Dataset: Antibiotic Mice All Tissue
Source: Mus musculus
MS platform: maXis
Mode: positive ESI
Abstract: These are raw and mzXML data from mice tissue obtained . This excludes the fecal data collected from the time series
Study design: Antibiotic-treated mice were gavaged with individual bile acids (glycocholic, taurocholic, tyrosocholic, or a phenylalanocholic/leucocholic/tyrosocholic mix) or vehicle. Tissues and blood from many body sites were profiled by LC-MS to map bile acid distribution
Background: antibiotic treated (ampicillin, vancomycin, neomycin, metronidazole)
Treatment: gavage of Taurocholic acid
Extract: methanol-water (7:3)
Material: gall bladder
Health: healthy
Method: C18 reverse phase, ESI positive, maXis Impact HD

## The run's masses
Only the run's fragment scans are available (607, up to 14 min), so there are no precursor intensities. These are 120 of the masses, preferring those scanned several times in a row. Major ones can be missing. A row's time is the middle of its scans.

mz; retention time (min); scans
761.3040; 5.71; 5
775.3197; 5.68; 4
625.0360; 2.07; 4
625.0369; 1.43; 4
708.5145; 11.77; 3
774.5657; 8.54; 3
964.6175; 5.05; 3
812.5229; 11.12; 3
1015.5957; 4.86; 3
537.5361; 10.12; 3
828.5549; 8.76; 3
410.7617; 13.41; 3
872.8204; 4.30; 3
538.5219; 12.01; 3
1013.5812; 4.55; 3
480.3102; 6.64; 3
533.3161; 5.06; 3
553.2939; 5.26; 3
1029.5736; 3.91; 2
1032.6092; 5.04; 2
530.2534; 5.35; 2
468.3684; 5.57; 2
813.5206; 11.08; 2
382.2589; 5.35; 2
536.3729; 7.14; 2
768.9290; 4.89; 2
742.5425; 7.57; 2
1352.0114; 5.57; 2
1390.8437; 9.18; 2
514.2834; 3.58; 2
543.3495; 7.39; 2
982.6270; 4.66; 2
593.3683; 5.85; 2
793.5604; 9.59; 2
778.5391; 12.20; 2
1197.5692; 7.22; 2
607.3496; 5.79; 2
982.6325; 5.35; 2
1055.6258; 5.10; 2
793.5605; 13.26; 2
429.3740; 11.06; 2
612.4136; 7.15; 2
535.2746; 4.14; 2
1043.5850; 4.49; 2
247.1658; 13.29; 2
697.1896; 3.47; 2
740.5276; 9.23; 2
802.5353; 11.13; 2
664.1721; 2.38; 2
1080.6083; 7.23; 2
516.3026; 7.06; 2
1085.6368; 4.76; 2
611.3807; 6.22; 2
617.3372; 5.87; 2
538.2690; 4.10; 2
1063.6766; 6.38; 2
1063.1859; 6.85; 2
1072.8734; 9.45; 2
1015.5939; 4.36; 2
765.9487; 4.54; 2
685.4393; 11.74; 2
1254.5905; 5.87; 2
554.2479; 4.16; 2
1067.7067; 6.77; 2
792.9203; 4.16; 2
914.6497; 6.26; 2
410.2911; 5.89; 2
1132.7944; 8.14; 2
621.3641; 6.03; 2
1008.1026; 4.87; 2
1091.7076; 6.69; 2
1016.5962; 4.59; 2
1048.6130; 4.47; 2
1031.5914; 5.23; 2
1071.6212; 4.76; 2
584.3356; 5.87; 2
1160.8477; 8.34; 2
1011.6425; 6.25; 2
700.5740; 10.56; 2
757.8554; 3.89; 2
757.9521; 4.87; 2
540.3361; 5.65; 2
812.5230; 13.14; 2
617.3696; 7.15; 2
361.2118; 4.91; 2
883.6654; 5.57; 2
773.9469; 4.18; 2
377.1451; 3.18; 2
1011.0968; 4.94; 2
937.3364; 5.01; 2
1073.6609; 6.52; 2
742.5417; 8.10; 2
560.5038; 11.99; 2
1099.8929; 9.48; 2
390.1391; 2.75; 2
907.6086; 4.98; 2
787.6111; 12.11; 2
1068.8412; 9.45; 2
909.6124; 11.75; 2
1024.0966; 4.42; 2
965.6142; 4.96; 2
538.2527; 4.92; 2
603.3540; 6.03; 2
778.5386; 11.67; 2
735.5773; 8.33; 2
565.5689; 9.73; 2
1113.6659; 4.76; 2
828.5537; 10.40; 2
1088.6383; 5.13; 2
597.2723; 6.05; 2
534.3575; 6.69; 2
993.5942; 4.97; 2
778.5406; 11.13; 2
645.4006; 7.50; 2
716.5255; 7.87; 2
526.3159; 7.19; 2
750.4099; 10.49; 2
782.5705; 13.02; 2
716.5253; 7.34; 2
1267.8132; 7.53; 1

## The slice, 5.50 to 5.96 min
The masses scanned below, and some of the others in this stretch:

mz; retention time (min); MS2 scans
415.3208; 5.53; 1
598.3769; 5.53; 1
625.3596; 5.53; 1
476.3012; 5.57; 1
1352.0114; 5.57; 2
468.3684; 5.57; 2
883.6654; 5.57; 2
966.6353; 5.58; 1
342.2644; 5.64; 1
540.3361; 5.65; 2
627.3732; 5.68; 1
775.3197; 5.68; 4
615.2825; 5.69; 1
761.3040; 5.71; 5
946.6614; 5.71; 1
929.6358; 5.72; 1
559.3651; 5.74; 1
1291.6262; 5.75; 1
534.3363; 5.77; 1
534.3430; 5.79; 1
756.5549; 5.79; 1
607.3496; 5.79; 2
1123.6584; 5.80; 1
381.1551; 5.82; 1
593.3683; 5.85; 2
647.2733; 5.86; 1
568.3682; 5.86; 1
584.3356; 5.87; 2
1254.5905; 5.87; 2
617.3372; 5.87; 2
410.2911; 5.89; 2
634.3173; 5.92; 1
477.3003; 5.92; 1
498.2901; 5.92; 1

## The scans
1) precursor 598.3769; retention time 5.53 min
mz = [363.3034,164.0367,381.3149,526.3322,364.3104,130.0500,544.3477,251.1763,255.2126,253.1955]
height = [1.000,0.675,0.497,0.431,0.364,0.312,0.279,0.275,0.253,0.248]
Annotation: By mass alone: 130.0500 C5H8NO3+.

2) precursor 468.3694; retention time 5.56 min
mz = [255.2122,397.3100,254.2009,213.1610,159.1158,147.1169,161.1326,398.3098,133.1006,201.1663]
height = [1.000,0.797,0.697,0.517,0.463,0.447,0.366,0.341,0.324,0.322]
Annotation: Likely formula C27H46O5 ([M+NH4]+, ion C27H50NO5+). (p = 0.91). Likely class: Steroids and steroid derivatives. A better scan would help confirm this.
Peak assignments: 397.3100: C27H41O2+ | 254.2009: C19H26+• | 161.1326: C12H17+ | 159.1158: C12H15+ | 147.1169: C11H15+ | 133.1006: C10H13+
Ranked candidates for C27H46O5 [M+NH4]+: CC(CCCC(C)C1C(O)CC2C3C(O)CC4CC(O)CCC4(C)C3CCC21C)C(=O)O, p=0.41 | CC(CCCC(C)C1CC(O)C2C3C(O)CC4CC(O)CCC4(C)C3CCC12C)C(=O)O, p=0.05 | CCCC1C(O)C2C(CC(O)C3(C)C(C(C)CCC(=O)O)CCC23)C2(C)CCC(O)CC12, p=0.04 | trihydroxycholestanoic acid, CC(CCCC(C)C1CCC2C3C(O)CC4CC(O)CCC4(C)C3CC(O)C12C)C(=O)O, p=0.04 | 1beta,3alpha,7alpha-trihydroxy-5beta-cholestan-26-oic acid, CC(CCCC(C)C1CCC2C3C(O)CC4CC(O)CC(O)C4(C)C3CCC12C)C(=O)O, p=0.04 | none of these, p=0.42

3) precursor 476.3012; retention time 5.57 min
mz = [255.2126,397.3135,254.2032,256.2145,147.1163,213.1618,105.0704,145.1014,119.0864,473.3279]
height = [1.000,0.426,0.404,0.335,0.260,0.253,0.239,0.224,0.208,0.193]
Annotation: Tentative composition C27H42NO6+.

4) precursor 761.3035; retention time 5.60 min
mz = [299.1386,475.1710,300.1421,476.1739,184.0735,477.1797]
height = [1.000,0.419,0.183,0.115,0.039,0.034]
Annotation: Tentatively Bilirubin glucuronide, C=CC1=C(C)C(=Cc2[nH]c(Cc3[nH]c(C=C4NC(=O)C(C)=C4C=C)c(C)c3CCC(=O)O)c(CCC(=O)OC3OC(C(=O)O)C(O)C(O)C3O)c2C)NC1=O or a related isomer (C39H44N4O12, [M+H]+). (p = 0.53). Likely class: Tetrapyrroles and derivatives.
Peak assignments: 299.1386: C17H19N2O3+
Ranked candidates for C39H44N4O12 [M+H]+: Bilirubin glucuronide, C=CC1=C(C)C(=Cc2[nH]c(Cc3[nH]c(C=C4NC(=O)C(C)=C4C=C)c(C)c3CCC(=O)O)c(CCC(=O)OC3OC(C(=O)O)C(O)C(O)C3O)c2C)NC1=O, p=0.23 | mono(glucosyluronic acid)bilirubin, C=CC1=C(C)C(=Cc2[nH]c(Cc3[nH]c(C=C4NC(=O)C(C)=C4C=C)c(C)c3CCC(=O)OC3OC(C(=O)O)C(O)C(O)C3O)c(CCC(=O)O)c2C)NC1=O, p=0.21 | C=CC1=C(C)C(=Cc2[nH]c(Cc3[nH]c(C=C4NC(=O)C(C)=C4C=C)c(C)c3CCC(=O)O)c(CCC(=O)OC3C(O)C(O)OC(C(=O)O)C3O)c2C)NC1=O, p=0.03 | C=CC1=C(C)C(=Cc2[nH]c(Cc3[nH]c(C=C4NC(=O)C(C)=C4C=C)c(C)c3CCC(=O)O)c(CCC(=O)OC3C(O)OC(C(=O)O)C(O)C3O)c2C)NC1=O, p=0.03 | none of these, p=0.50

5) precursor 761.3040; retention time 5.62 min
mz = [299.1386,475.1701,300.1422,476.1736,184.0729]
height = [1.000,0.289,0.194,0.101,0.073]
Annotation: Tentatively Bilirubin glucuronide, C=CC1=C(C)C(=Cc2[nH]c(Cc3[nH]c(C=C4NC(=O)C(C)=C4C=C)c(C)c3CCC(=O)O)c(CCC(=O)OC3OC(C(=O)O)C(O)C(O)C3O)c2C)NC1=O or a related isomer (C39H44N4O12, [M+H]+). (p = 0.53). Likely class: Tetrapyrroles and derivatives.
Peak assignments: 299.1386: C17H19N2O3+
Ranked candidates for C39H44N4O12 [M+H]+: Bilirubin glucuronide, C=CC1=C(C)C(=Cc2[nH]c(Cc3[nH]c(C=C4NC(=O)C(C)=C4C=C)c(C)c3CCC(=O)O)c(CCC(=O)OC3OC(C(=O)O)C(O)C(O)C3O)c2C)NC1=O, p=0.23 | mono(glucosyluronic acid)bilirubin, C=CC1=C(C)C(=Cc2[nH]c(Cc3[nH]c(C=C4NC(=O)C(C)=C4C=C)c(C)c3CCC(=O)OC3OC(C(=O)O)C(O)C(O)C3O)c(CCC(=O)O)c2C)NC1=O, p=0.21 | C=CC1=C(C)C(=Cc2[nH]c(Cc3[nH]c(C=C4NC(=O)C(C)=C4C=C)c(C)c3CCC(=O)O)c(CCC(=O)OC3C(O)C(O)OC(C(=O)O)C3O)c2C)NC1=O, p=0.03 | C=CC1=C(C)C(=Cc2[nH]c(Cc3[nH]c(C=C4NC(=O)C(C)=C4C=C)c(C)c3CCC(=O)O)c(CCC(=O)OC3C(O)OC(C(=O)O)C(O)C3O)c2C)NC1=O, p=0.03 | none of these, p=0.50

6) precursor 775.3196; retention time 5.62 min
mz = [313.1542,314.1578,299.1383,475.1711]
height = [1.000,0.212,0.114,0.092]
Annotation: Likely formula C40H46N4O12 ([M+H]+, ion C40H47N4O12+). (p = 0.97). Likely class: Tetrapyrroles and derivatives.
Peak assignments: 313.1542: C18H21N2O3+ | 299.1383: C17H19N2O3+

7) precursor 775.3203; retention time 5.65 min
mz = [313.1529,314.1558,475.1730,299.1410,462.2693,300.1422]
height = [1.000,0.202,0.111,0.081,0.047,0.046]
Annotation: Likely formula C40H46N4O12 ([M+H]+, ion C40H47N4O12+). (p = 0.94). Likely class: Tetrapyrroles and derivatives.
Peak assignments: 313.1529: C18H21N2O3+ | 300.1422: C14H22NO6+ | 299.1410: C22H19O+

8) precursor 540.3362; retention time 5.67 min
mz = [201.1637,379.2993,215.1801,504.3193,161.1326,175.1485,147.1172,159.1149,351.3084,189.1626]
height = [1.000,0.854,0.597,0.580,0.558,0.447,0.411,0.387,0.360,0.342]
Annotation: Ion formula C29H50NO6S+; adduct and structure open. (p = 0.97). Likely class: Steroids and steroid derivatives.
Peak assignments: 351.3084: C23H43S+ | 215.1801: C16H23+ | 201.1637: C15H21+ | 189.1626: C14H21+ | 175.1485: C13H19+ | 161.1326: C12H17+ | 147.1172: C11H15+

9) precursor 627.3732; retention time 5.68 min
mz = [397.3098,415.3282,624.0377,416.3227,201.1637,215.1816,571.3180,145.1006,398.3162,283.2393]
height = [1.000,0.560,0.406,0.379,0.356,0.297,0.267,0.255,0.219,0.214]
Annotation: Tentative composition C33H55O11+.

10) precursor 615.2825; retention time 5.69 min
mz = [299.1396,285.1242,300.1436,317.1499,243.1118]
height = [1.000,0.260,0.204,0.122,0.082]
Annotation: Tentative composition C34H39N4O7+. (p = 0.62).
Peak assignments: 317.1499: C17H21N2O4+ | 299.1396: C17H19N2O3+ | 285.1242: C16H17N2O3+ | 243.1118: C14H15N2O2+

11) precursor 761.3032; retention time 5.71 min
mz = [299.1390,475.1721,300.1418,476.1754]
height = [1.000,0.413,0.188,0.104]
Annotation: Tentatively Bilirubin glucuronide, C=CC1=C(C)C(=Cc2[nH]c(Cc3[nH]c(C=C4NC(=O)C(C)=C4C=C)c(C)c3CCC(=O)O)c(CCC(=O)OC3OC(C(=O)O)C(O)C(O)C3O)c2C)NC1=O or a related isomer (C39H44N4O12, [M+H]+). (p = 0.53). Likely class: Tetrapyrroles and derivatives.
Peak assignments: 299.1390: C17H19N2O3+
Ranked candidates for C39H44N4O12 [M+H]+: Bilirubin glucuronide, C=CC1=C(C)C(=Cc2[nH]c(Cc3[nH]c(C=C4NC(=O)C(C)=C4C=C)c(C)c3CCC(=O)O)c(CCC(=O)OC3OC(C(=O)O)C(O)C(O)C3O)c2C)NC1=O, p=0.23 | mono(glucosyluronic acid)bilirubin, C=CC1=C(C)C(=Cc2[nH]c(Cc3[nH]c(C=C4NC(=O)C(C)=C4C=C)c(C)c3CCC(=O)OC3OC(C(=O)O)C(O)C(O)C3O)c(CCC(=O)O)c2C)NC1=O, p=0.21 | C=CC1=C(C)C(=Cc2[nH]c(Cc3[nH]c(C=C4NC(=O)C(C)=C4C=C)c(C)c3CCC(=O)O)c(CCC(=O)OC3C(O)C(O)OC(C(=O)O)C3O)c2C)NC1=O, p=0.03 | C=CC1=C(C)C(=Cc2[nH]c(Cc3[nH]c(C=C4NC(=O)C(C)=C4C=C)c(C)c3CCC(=O)O)c(CCC(=O)OC3C(O)OC(C(=O)O)C(O)C3O)c2C)NC1=O, p=0.03 | none of these, p=0.50

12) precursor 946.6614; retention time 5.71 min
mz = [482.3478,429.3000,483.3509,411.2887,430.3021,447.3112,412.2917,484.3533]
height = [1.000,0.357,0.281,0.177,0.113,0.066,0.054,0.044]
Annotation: Likely formula C27H44O6 ([2M+NH4]+, ion C54H92NO12+). (p = 0.77). Likely class: Steroids and steroid derivatives. This ion alone may not settle the call.
Peak assignments: 482.3478: C27H48NO6+ | 447.3112: C27H43O5+ | 429.3000: C27H41O4+ | 411.2887: C27H39O3+

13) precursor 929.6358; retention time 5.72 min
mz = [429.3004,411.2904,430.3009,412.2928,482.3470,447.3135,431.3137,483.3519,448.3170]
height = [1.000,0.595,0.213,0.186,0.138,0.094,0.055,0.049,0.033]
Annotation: Comes out with scan 12, and the two masses fit one molecule, C27H44O6, as [2M+NH4]+ there and [2M+H]+ here. The ion is then C54H89O12+.
Peak assignments: 431.3137: C27H43O4+ | 429.3004: C27H41O4+ | 411.2904: C27H39O3+

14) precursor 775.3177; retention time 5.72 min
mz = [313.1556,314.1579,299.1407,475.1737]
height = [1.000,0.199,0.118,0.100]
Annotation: Likely formula C40H46N4O12 ([M+H]+, ion C40H47N4O12+). (p = 0.97) Likely class: Tetrapyrroles and derivatives.

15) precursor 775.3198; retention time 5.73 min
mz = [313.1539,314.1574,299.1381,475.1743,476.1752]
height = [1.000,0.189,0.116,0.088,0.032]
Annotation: Likely formula C40H46N4O12 ([M+H]+, ion C40H47N4O12+). (p = 0.97). Likely class: Tetrapyrroles and derivatives.
Peak assignments: 313.1539: C18H21N2O3+ | 299.1381: C17H19N2O3+

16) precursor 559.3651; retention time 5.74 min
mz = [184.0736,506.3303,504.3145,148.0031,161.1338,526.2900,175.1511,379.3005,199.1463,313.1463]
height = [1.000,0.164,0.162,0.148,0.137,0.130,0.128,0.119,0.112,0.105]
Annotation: Losses from the precursor: C6H12O6 to 379.3005.

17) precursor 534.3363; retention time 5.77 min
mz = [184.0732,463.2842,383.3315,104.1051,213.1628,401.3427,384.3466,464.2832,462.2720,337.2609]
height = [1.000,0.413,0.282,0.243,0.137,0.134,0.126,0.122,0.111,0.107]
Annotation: Unassigned.

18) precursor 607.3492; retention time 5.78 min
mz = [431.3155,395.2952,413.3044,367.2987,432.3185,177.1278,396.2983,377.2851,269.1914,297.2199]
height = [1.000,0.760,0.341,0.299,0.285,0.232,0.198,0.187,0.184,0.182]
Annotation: Likely formula C33H50O10 ([M+H]+, ion C33H51O10+). (p = 0.95). Likely class: Steroids and steroid derivatives.
Peak assignments: 431.3155: C27H43O4+ | 413.3044: C27H41O3+ | 395.2952: C27H39O2+ | 377.2851: C27H37O+ | 367.2987: C26H39O+ | 297.2199: C21H29O+ | 269.1914: C19H25O+ | 177.1278: C12H17O+

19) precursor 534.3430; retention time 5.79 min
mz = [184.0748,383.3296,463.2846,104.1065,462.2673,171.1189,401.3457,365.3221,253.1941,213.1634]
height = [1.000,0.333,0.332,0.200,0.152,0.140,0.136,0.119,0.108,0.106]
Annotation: By mass alone: 104.1065 C5H14NO+. Commonly read as 104.1065 (choline), though other structures fit.

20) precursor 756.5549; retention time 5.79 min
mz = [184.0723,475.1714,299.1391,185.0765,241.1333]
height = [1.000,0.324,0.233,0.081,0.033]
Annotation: Level 3: PC 34:3 | C42H78NO8P | [M+H]+.
Peak assignments: 299.1391: C15H24O4P+ | 184.0723: C5H15NO4P+

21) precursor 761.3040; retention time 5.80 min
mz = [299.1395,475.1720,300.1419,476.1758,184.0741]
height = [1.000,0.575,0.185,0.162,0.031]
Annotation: Tentatively Bilirubin glucuronide, C=CC1=C(C)C(=Cc2[nH]c(Cc3[nH]c(C=C4NC(=O)C(C)=C4C=C)c(C)c3CCC(=O)O)c(CCC(=O)OC3OC(C(=O)O)C(O)C(O)C3O)c2C)NC1=O or a related isomer (C39H44N4O12, [M+H]+). (p = 0.53). Likely class: Tetrapyrroles and derivatives.
Peak assignments: 299.1395: C17H19N2O3+
Ranked candidates for C39H44N4O12 [M+H]+: Bilirubin glucuronide, C=CC1=C(C)C(=Cc2[nH]c(Cc3[nH]c(C=C4NC(=O)C(C)=C4C=C)c(C)c3CCC(=O)O)c(CCC(=O)OC3OC(C(=O)O)C(O)C(O)C3O)c2C)NC1=O, p=0.23 | mono(glucosyluronic acid)bilirubin, C=CC1=C(C)C(=Cc2[nH]c(Cc3[nH]c(C=C4NC(=O)C(C)=C4C=C)c(C)c3CCC(=O)OC3OC(C(=O)O)C(O)C(O)C3O)c(CCC(=O)O)c2C)NC1=O, p=0.21 | C=CC1=C(C)C(=Cc2[nH]c(Cc3[nH]c(C=C4NC(=O)C(C)=C4C=C)c(C)c3CCC(=O)O)c(CCC(=O)OC3C(O)C(O)OC(C(=O)O)C3O)c2C)NC1=O, p=0.03 | C=CC1=C(C)C(=Cc2[nH]c(Cc3[nH]c(C=C4NC(=O)C(C)=C4C=C)c(C)c3CCC(=O)O)c(CCC(=O)OC3C(O)OC(C(=O)O)C(O)C3O)c2C)NC1=O, p=0.03 | none of these, p=0.50

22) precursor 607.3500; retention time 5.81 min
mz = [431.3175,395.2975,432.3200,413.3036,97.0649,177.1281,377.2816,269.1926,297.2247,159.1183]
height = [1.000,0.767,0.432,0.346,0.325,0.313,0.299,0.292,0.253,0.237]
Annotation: Likely formula C33H50O10 ([M+H]+, ion C33H51O10+). (p = 0.94). Likely class: Steroids and steroid derivatives.
Peak assignments: 431.3175: C27H43O4+ | 413.3036: C27H41O3+ | 395.2975: C20H43O7+ | 377.2816: C27H37O+ | 177.1281: C12H17O+ | 97.0649: C6H9O+

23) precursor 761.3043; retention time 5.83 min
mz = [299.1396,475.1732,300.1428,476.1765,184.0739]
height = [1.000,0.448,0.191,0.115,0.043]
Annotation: Tentatively Bilirubin glucuronide, C=CC1=C(C)C(=Cc2[nH]c(Cc3[nH]c(C=C4NC(=O)C(C)=C4C=C)c(C)c3CCC(=O)O)c(CCC(=O)OC3OC(C(=O)O)C(O)C(O)C3O)c2C)NC1=O or a related isomer (C39H44N4O12, [M+H]+). (p = 0.53). Likely class: Tetrapyrroles and derivatives.
Peak assignments: 299.1396: C17H19N2O3+
Ranked candidates for C39H44N4O12 [M+H]+: Bilirubin glucuronide, C=CC1=C(C)C(=Cc2[nH]c(Cc3[nH]c(C=C4NC(=O)C(C)=C4C=C)c(C)c3CCC(=O)O)c(CCC(=O)OC3OC(C(=O)O)C(O)C(O)C3O)c2C)NC1=O, p=0.23 | mono(glucosyluronic acid)bilirubin, C=CC1=C(C)C(=Cc2[nH]c(Cc3[nH]c(C=C4NC(=O)C(C)=C4C=C)c(C)c3CCC(=O)OC3OC(C(=O)O)C(O)C(O)C3O)c(CCC(=O)O)c2C)NC1=O, p=0.21 | C=CC1=C(C)C(=Cc2[nH]c(Cc3[nH]c(C=C4NC(=O)C(C)=C4C=C)c(C)c3CCC(=O)O)c(CCC(=O)OC3C(O)C(O)OC(C(=O)O)C3O)c2C)NC1=O, p=0.03 | C=CC1=C(C)C(=Cc2[nH]c(Cc3[nH]c(C=C4NC(=O)C(C)=C4C=C)c(C)c3CCC(=O)O)c(CCC(=O)OC3C(O)OC(C(=O)O)C(O)C3O)c2C)NC1=O, p=0.03 | none of these, p=0.50

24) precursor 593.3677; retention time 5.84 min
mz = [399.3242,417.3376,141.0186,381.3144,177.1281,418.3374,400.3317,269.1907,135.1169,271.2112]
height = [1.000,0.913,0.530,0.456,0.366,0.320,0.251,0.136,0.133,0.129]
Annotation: Likely formula C33H52O9 ([M+H]+, ion C33H53O9+). (p = 0.92). Likely class: Steroids and steroid derivatives.
Peak assignments: 417.3376: C27H45O3+ | 400.3317: C27H44O2+• | 399.3242: C27H43O2+ | 381.3144: C27H41O+ | 269.1907: C19H25O+ | 177.1281: C12H17O+ | 141.0186: C6H5O4+ | 135.1169: C10H15+

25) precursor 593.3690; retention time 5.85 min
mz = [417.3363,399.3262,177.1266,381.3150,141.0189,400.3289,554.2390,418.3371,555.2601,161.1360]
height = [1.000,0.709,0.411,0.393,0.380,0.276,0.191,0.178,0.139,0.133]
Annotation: Tentative composition C33H53O9+. (p = 0.80). Likely class: Steroids and steroid derivatives.
Peak assignments: 417.3363: C27H45O3+ | 399.3262: C27H43O2+ | 381.3150: C27H41O+ | 177.1266: C12H17O+ | 141.0189: C6H5O4+

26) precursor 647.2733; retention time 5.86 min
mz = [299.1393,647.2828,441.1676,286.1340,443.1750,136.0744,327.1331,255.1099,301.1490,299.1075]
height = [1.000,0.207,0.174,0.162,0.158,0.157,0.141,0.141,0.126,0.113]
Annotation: No confident match or formula.

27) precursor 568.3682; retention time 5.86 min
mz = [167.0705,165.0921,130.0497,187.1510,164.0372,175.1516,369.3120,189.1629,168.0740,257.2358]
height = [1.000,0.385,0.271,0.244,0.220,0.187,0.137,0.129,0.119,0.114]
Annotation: Tentative composition C31H54NO6S+. (p = 0.54).
Peak assignments: 369.3120: C26H41O+ | 189.1629: C14H21+ | 187.1510: C11H23S+ | 175.1516: C10H23S+ | 167.0705: C9H11O3+ | 164.0372: C5H10NO3S+ | 130.0497: C5H8NO3+

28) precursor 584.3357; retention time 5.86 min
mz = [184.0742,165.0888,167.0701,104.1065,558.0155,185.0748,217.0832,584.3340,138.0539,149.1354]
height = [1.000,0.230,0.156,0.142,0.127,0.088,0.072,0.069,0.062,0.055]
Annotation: Tentatively the lipid PC 22:5 (C30H50NO8P, [M+H]+). (p = 0.56).
Peak assignments: 584.3340: C30H51NO8P+ (precursor) | 217.0832: C6H18O6P+ | 167.0701: C9H11O3+ | 138.0539: C7H8NO2+ | 104.1065: C5H14NO+

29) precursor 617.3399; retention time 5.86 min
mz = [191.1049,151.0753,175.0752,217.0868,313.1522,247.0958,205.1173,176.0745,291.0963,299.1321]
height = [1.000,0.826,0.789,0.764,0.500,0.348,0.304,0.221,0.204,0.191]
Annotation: Unassigned.

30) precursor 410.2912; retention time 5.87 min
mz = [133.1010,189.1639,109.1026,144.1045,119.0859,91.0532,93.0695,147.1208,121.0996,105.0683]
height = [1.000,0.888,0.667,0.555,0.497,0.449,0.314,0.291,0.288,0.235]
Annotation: Ion formula C23H40NO5+; adduct and structure open. (p = 0.98).
Peak assignments: 189.1639: C14H21+ | 133.1010: C10H13+ | 121.0996: C9H13+ | 119.0859: C9H11+ | 93.0695: C7H9+ | 91.0532: C7H7+

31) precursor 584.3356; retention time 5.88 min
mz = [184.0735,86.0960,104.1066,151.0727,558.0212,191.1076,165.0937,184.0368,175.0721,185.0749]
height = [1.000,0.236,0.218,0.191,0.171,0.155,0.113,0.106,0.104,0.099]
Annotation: Tentative composition C30H51NO8P+. (p = 0.80). Likely class: Glycerophospholipids.
Peak assignments: 191.1076: C12H15O2+ | 184.0735: C5H15NO4P+ | 184.0368: C4H11NO5P+ | 104.1066: C5H14NO+ | 86.0960: C5H12N+

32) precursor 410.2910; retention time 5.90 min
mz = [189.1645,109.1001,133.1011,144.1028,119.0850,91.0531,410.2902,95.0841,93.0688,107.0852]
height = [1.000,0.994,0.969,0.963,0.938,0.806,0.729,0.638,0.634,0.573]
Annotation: Ion formula C23H40NO5+; adduct and structure open. (p = 0.98).
Peak assignments: 410.2902: C23H40NO5+ (precursor) | 189.1645: C14H21+ | 133.1011: C10H13+ | 119.0850: C9H11+ | 109.1001: C8H13+ | 107.0852: C8H11+ | 95.0841: C7H11+ | 93.0688: C7H9+ | 91.0531: C7H7+

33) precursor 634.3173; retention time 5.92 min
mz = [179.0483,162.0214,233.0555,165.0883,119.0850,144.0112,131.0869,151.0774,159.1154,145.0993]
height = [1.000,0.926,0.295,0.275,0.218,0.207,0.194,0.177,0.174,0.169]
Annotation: Tentative composition C32H48N3O8S+. (p = 0.69). Likely class: Carboxylic acids and derivatives.
Peak assignments: 233.0555: C11H9N2O4+ | 165.0883: C8H11N3O+• | 162.0214: C5H8NO3S+ | 159.1154: C12H15+ | 151.0774: C6H15O2S+ | 144.0112: C5H6NO2S+ | 119.0850: C9H11+

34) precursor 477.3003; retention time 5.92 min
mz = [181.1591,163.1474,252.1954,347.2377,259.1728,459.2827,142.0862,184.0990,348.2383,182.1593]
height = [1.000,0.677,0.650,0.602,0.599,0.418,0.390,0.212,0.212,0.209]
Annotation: Tentative composition C23H45N2O6S+. (p = 0.56).
Peak assignments: 259.1728: C14H27O2S+ | 252.1954: C15H26NO2+ | 184.0990: C12H12N2+• | 181.1591: C12H21O+ | 163.1474: C12H19+ | 142.0862: C7H12NO2+

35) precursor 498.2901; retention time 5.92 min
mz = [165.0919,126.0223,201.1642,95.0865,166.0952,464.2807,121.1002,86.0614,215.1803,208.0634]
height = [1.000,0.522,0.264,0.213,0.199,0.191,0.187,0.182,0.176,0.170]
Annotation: Tentative composition C26H44NO6S+. (p = 0.80). Likely class: Steroids and steroid derivatives.
Peak assignments: 215.1803: C16H23+ | 208.0634: C7H14NO4S+ | 201.1642: C15H21+ | 126.0223: C2H8NO3S+ | 121.1002: C9H13+ | 95.0865: C7H11+

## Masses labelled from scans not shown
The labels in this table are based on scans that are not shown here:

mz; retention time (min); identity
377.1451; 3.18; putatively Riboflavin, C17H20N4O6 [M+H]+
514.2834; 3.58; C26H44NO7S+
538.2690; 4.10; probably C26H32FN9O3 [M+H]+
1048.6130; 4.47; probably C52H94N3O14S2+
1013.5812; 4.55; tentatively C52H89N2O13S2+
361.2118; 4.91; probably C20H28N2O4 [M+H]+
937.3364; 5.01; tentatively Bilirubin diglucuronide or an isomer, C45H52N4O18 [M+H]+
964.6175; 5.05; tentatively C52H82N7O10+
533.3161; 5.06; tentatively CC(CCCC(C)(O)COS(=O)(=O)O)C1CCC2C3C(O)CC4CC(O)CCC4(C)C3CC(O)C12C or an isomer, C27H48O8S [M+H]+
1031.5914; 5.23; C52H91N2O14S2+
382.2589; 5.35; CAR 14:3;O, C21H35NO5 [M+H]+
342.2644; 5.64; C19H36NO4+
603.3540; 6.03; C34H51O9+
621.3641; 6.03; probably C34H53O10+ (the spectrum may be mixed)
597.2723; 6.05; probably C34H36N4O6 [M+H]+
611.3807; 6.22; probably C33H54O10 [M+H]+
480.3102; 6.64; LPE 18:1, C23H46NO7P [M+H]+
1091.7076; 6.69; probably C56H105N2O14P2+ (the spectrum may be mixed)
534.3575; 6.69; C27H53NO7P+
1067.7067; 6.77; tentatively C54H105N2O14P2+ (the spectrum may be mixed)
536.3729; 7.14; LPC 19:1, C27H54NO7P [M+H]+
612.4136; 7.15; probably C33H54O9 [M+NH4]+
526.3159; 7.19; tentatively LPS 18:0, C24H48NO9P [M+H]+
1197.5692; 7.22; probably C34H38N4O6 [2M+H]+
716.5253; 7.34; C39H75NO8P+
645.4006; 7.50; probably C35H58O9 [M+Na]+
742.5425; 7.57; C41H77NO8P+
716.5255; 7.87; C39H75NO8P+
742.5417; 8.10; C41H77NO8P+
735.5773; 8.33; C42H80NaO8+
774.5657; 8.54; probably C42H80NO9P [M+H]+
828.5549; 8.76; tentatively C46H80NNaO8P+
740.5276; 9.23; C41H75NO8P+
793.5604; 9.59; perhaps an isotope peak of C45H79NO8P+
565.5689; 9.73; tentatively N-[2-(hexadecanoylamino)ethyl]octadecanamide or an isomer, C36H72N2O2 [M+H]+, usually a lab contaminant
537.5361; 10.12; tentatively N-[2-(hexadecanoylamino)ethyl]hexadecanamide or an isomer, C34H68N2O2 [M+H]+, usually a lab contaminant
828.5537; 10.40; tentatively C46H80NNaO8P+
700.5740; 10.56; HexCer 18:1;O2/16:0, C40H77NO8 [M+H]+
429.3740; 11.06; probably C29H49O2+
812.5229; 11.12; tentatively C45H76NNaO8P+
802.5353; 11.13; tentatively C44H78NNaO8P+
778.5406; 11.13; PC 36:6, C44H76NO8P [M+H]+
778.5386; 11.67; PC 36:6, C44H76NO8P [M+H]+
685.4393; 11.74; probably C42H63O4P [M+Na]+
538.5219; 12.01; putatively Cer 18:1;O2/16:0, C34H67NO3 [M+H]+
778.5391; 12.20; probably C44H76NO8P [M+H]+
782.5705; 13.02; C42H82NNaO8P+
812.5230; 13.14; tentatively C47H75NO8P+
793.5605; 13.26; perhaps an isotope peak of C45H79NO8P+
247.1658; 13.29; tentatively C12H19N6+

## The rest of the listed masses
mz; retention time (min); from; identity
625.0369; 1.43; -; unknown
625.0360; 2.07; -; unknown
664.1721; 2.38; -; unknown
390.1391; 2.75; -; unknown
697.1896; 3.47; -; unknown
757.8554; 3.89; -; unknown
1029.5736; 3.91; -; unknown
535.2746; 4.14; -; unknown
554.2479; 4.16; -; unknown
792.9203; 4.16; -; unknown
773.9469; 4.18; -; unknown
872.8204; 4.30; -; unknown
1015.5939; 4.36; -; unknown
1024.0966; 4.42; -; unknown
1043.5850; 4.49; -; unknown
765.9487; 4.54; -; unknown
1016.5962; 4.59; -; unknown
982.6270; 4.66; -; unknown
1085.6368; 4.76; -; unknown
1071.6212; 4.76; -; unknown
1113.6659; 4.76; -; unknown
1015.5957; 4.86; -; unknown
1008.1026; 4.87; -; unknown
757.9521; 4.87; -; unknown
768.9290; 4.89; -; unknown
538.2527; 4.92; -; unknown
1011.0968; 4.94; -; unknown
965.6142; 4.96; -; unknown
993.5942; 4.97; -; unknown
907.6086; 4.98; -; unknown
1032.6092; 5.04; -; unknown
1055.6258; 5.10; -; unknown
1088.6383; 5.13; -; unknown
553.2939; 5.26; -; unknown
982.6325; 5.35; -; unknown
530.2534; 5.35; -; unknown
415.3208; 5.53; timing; probably [M+H-2H2O]+ of the molecule that gives 468.3684 (C27H46O5)
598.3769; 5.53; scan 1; unknown
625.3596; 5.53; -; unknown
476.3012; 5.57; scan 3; tentatively C27H42NO6+
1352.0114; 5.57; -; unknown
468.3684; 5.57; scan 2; probably C27H46O5 [M+NH4]+
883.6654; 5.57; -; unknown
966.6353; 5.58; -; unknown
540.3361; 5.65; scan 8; C29H50NO6S+
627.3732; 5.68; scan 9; tentatively C33H55O11+
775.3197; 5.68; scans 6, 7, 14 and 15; probably C40H46N4O12 [M+H]+
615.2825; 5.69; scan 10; tentatively C34H39N4O7+
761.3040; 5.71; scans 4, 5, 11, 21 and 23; tentatively Bilirubin glucuronide or an isomer, C39H44N4O12 [M+H]+
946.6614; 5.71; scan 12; probably C27H44O6 [2M+NH4]+
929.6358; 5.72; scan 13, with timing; probably [2M+H]+ of the molecule that gives 946.6614 (C27H44O6)
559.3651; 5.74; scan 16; unknown
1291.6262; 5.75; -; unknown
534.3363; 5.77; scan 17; unknown
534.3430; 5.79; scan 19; unknown
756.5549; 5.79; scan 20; PC 34:3, C42H78NO8P [M+H]+
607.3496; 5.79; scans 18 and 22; probably C33H50O10 [M+H]+
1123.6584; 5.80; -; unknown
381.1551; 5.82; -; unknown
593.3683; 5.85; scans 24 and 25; probably C33H52O9 [M+H]+
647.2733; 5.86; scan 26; unknown
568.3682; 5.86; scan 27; tentatively C31H54NO6S+
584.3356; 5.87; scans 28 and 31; tentatively PC 22:5, C30H50NO8P [M+H]+
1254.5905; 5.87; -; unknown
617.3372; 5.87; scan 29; unknown
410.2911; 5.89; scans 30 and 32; C23H40NO5+
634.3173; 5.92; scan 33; tentatively C32H48N3O8S+
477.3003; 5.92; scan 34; tentatively C23H45N2O6S+
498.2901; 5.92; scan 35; tentatively C26H44NO6S+
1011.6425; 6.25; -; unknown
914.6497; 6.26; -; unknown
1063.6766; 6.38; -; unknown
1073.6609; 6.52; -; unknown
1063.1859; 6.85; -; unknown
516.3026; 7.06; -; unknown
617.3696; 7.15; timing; probably [M+Na]+ of the molecule that gives 612.4136 (C33H54O9)
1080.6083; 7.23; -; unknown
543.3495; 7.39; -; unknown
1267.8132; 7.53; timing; probably [2M+Na]+ of the molecule that gives 645.4006 (C35H58O9)
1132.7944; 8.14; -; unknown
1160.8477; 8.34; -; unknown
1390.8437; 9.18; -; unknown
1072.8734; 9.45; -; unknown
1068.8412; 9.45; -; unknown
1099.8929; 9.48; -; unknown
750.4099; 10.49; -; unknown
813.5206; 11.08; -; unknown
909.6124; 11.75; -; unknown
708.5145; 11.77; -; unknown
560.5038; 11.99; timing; probably [M+Na]+ of the molecule that gives 538.5219 (putatively Cer 18:1;O2/16:0)
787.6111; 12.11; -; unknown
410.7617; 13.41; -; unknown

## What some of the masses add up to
- At 5.57 min, 2 masses probably come from one molecule, C27H46O5: 468.3684 [M+NH4]+ and 415.3208 [M+H-2H2O]+.
- At 5.71 min, 2 masses probably come from one molecule, C27H44O6: 946.6614 [2M+NH4]+ and 929.6358 [2M+H]+.
- At 7.15 min, 2 masses probably come from one molecule, C33H54O9: 612.4136 [M+NH4]+ and 617.3696 [M+Na]+.
- At 7.50 min, 2 masses probably come from one molecule, C35H58O9: 645.4006 [M+Na]+ and 1267.8132 [2M+Na]+.
- At 12.01 min, 2 masses probably come from one molecule, putatively Cer 18:1;O2/16:0 (C34H67NO3): 538.5219 [M+H]+ and 560.5038 [M+Na]+.